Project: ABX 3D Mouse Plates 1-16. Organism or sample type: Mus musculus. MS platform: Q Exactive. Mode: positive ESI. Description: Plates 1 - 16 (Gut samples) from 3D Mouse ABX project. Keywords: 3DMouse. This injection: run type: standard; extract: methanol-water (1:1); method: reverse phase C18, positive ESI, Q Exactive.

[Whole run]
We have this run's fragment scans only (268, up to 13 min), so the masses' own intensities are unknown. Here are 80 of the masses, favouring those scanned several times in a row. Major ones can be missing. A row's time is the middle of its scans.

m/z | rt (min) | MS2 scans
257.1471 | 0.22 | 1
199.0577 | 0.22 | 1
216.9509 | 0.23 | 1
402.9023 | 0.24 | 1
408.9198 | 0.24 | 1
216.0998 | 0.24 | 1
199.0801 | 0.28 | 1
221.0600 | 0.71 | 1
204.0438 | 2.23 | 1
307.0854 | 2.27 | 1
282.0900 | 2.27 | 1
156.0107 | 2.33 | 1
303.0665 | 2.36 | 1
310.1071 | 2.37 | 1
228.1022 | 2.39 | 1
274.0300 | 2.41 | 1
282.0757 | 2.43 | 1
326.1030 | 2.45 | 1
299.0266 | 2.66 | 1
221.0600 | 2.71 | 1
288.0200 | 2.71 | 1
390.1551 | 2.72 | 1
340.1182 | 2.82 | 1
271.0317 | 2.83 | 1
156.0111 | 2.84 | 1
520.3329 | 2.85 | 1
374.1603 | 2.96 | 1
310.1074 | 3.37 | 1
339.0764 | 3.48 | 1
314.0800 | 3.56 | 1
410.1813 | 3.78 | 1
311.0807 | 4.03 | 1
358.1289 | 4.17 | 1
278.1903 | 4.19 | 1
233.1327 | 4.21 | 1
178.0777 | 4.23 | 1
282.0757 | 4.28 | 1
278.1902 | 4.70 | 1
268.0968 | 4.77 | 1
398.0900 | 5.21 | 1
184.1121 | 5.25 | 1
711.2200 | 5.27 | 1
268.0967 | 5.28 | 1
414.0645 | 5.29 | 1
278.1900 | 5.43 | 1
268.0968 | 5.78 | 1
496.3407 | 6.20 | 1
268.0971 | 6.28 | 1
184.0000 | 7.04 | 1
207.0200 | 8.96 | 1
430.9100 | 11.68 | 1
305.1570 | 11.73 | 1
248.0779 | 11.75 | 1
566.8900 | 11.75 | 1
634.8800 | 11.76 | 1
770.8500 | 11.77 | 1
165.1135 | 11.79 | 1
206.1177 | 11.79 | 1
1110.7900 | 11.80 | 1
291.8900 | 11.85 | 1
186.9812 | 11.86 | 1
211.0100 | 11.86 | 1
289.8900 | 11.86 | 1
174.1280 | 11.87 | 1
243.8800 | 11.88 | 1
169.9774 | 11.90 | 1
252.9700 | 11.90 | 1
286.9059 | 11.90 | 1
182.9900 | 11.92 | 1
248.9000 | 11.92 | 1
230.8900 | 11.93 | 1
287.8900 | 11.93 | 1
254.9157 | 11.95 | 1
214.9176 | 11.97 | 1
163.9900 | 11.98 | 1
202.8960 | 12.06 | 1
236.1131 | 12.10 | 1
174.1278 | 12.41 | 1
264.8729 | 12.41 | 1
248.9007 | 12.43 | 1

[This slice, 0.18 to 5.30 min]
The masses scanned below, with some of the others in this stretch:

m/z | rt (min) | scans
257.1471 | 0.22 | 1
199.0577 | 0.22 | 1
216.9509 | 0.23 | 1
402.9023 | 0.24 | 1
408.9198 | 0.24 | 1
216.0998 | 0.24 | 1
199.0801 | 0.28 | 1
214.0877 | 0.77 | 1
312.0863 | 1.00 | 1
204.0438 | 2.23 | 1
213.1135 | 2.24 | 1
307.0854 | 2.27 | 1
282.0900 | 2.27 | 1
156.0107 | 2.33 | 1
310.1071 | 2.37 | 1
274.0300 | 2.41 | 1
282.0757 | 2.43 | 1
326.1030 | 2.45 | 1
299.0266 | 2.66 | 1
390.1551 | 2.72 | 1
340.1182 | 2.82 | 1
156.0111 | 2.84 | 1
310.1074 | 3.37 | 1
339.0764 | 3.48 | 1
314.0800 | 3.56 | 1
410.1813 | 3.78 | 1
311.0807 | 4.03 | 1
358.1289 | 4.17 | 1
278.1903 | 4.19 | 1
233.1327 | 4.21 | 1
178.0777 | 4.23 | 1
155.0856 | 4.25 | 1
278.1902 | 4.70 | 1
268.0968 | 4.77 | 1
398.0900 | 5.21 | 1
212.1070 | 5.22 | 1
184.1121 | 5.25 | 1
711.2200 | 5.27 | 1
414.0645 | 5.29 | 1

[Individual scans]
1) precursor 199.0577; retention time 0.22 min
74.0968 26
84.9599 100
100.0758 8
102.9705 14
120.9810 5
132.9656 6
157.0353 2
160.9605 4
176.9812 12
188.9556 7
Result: Ion formula probably C7H12NaO5+. Another ion of the same compound would help confirm this. Much of the strong signal is not assigned to this ion.

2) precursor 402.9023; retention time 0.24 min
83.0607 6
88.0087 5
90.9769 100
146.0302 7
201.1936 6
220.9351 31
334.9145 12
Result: Likely inorganic or metal-containing ion. Confidence 0.80.

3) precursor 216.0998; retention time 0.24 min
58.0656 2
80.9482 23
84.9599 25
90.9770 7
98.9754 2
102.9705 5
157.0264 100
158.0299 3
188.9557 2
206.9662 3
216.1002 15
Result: Ion formula probably C11H15NNaO2+. Another ion of the same compound would help confirm this. Confidence 0.89.
Annotated peaks:
  216.1002 = precursor
  157.0264 = C8H6NaO2+

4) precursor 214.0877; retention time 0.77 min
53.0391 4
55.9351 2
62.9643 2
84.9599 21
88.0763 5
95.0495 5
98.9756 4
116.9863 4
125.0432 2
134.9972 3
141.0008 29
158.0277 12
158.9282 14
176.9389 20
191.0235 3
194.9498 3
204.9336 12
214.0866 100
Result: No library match. Formula: undetermined. Small ions: 95.0495 C6H7O+, 88.0763 C4H10NO+, 53.0391 C4H5+.

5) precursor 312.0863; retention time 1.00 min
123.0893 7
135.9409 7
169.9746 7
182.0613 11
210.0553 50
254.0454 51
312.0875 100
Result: Ion formula probably C17H14NO5+. Confidence 0.62.
Ranked candidates for C17H13NO5 [M+H]+:
  CC1(C)OC(=O)C(=Cc2cc3[nH]c4ccccc4c3o2)C(=O)O1 (in silico): 0.13
  something else: 0.87
Annotated peaks:
  312.0875 = precursor
  254.0454 = C14H8NO4+
  210.0553 = C13H8NO2+
  182.0613 = C12H8NO+

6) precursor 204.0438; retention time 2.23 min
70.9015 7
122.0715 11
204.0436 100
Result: Likely formula C6H9N3O3S ([M+H]+, ion C6H10N3O3S+). This scan alone may not settle the call. Confidence 0.80.
Ranked candidates for C6H9N3O3S [M+H]+:
  (4-amino-2-methylpyrimidin-5-yl)methanesulfonic acid, Cc1ncc(CS(=O)(=O)O)c(N)n1: 0.05
  (4,6-dimethylpyrimidin-2-yl)sulfamic acid, Cc1cc(C)nc(NS(=O)(=O)O)n1: 0.05
  something else: 0.90
Annotated peaks:
  204.0436 = precursor
  122.0715 = C6H8N3+

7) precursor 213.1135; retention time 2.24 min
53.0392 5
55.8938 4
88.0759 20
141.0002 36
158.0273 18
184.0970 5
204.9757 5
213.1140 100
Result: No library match. Formula: undetermined. Small ions: 53.0392 C4H5+.

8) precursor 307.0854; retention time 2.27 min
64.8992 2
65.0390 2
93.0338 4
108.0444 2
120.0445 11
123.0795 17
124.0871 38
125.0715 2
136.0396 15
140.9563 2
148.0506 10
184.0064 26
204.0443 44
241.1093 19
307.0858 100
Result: [M+H]+ of C13H14N4O3S, probably Cc1cc(C)nc(NS(=O)(=O)c2ccc(NC=O)cc2)n1. Confidence 0.73. Class: Benzene and substituted derivatives.
Ranked candidates for C13H14N4O3S [M+H]+:
  Cc1cc(C)nc(NS(=O)(=O)c2ccc(NC=O)cc2)n1: 0.73
  something else: 0.27
Annotated peaks:
  307.0858 = precursor
  241.1093 = C13H13N4O+
  204.0443 = C6H10N3O3S+
  184.0064 = C7H6NO3S+ (piece *S(=O)(=O)c1ccc(NC=O)cc1)
  148.0506 = C7H6N3O+
  136.0396 = C7H6NO2+
  125.0715 = C6H9N2O+
  124.0871 = C6H10N3+ (piece *Nc1nc(C)cc(C)n1)
  123.0795 = C6H9N3+•
  120.0445 = C7H6NO+ (piece *c1ccc(NC=O)cc1)
  108.0444 = C6H6NO+
  93.0338 = C6H5O+
  65.0390 = C5H5+

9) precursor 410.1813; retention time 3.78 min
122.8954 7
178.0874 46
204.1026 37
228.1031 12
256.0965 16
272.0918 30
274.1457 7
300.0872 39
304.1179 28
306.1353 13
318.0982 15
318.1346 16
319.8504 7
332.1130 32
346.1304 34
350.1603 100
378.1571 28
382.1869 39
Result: Likely formula C20H27NO8 ([M+H]+, ion C20H28NO8+). Confidence 0.82.
Annotated peaks:
  382.1869 = C19H28NO7+
  378.1571 = C19H24NO7+
  350.1603 = C18H24NO6+
  346.1304 = C18H20NO6+
  332.1130 = C17H18NO6+
  318.1346 = C17H20NO5+
  306.1353 = C16H20NO5+
  304.1179 = C16H18NO5+
  228.1031 = C14H14NO2+
  204.1026 = C12H14NO2+
  178.0874 = C10H12NO2+

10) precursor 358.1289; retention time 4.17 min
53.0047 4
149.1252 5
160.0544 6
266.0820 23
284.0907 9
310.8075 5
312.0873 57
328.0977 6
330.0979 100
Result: Likely formula C19H19NO6 ([M+H]+, ion C19H20NO6+). Confidence 0.86.
Ranked candidates for C19H19NO6 [M+H]+:
  CCOC(=O)c1cn2c(cc1=O)-c1cc3c(cc1CC2)OCC(O)CO3: 0.10
  something else: 0.90
Annotated peaks:
  330.0979 = C17H16NO6+
  312.0873 = C17H14NO5+
  266.0820 = C16H12NO3+

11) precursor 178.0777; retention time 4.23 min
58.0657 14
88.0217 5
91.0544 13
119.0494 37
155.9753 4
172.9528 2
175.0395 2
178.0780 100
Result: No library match. Formula: undetermined.

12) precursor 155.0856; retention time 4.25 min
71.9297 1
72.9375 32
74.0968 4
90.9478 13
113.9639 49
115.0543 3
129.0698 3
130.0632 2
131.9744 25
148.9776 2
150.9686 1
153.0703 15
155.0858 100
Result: Ion formula probably C12H11+. May be an in-source fragment. Much of the strong signal is not assigned to this ion.

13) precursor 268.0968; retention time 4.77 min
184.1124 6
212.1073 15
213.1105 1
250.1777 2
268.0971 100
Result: Ion formula probably C16H14NO3+. Confidence 0.86. Class: Coumarins and derivatives.
Annotated peaks:
  268.0971 = precursor
  212.1073 = C14H14NO+
  184.1124 = C13H14N+

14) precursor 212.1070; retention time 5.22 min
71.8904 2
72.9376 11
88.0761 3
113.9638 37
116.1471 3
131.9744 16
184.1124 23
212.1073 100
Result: Likely formula C14H13NO ([M+H]+, ion C14H14NO+).

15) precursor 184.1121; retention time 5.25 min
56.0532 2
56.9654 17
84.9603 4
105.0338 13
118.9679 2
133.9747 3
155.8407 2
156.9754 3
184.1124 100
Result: Ion formula probably C13H14N+. May be an in-source fragment.

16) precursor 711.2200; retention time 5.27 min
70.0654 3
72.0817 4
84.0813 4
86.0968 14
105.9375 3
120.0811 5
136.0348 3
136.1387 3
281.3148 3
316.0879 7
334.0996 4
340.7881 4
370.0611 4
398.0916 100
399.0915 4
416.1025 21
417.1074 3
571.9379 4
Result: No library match. Formula: undetermined. Small ions: 120.0811 C8H10N+, 86.0968 C5H12N+.

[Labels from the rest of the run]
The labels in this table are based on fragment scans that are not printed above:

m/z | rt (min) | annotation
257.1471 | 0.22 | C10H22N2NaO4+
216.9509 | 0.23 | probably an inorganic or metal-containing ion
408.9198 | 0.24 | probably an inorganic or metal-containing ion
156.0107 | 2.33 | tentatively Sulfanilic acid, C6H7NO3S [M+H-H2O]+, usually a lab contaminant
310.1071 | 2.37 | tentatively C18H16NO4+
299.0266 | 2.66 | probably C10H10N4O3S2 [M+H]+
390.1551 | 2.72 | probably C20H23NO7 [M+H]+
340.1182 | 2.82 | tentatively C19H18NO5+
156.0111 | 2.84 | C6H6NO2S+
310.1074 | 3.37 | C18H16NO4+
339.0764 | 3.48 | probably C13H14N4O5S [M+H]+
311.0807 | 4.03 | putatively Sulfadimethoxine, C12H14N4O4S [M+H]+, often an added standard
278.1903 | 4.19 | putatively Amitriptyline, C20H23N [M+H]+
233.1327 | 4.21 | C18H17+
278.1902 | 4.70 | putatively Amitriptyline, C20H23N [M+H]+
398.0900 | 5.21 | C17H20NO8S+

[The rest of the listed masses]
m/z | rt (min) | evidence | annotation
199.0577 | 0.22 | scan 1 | tentatively C7H12NaO5+ (the spectrum may be mixed)
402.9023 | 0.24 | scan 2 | probably an inorganic or metal-containing ion
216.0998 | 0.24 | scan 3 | tentatively C11H15NNaO2+
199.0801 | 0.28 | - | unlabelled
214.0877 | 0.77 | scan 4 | unlabelled
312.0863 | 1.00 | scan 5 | tentatively C17H14NO5+
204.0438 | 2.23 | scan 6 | probably C6H9N3O3S [M+H]+
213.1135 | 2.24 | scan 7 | unlabelled
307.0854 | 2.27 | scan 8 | likely Cc1cc(C)nc(NS(=O)(=O)c2ccc(NC=O)cc2)n1, C13H14N4O3S [M+H]+
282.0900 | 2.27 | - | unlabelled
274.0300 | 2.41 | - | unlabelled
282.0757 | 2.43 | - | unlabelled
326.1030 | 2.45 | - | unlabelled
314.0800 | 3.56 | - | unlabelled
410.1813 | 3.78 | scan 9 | probably C20H27NO8 [M+H]+
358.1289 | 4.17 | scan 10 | probably C19H19NO6 [M+H]+
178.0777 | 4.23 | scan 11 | unlabelled
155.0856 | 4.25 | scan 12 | tentatively C12H11+ (the spectrum may be mixed)
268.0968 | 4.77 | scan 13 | tentatively C16H14NO3+
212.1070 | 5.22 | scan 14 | probably C14H13NO [M+H]+
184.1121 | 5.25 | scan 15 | tentatively C13H14N+
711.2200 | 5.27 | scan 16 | unlabelled
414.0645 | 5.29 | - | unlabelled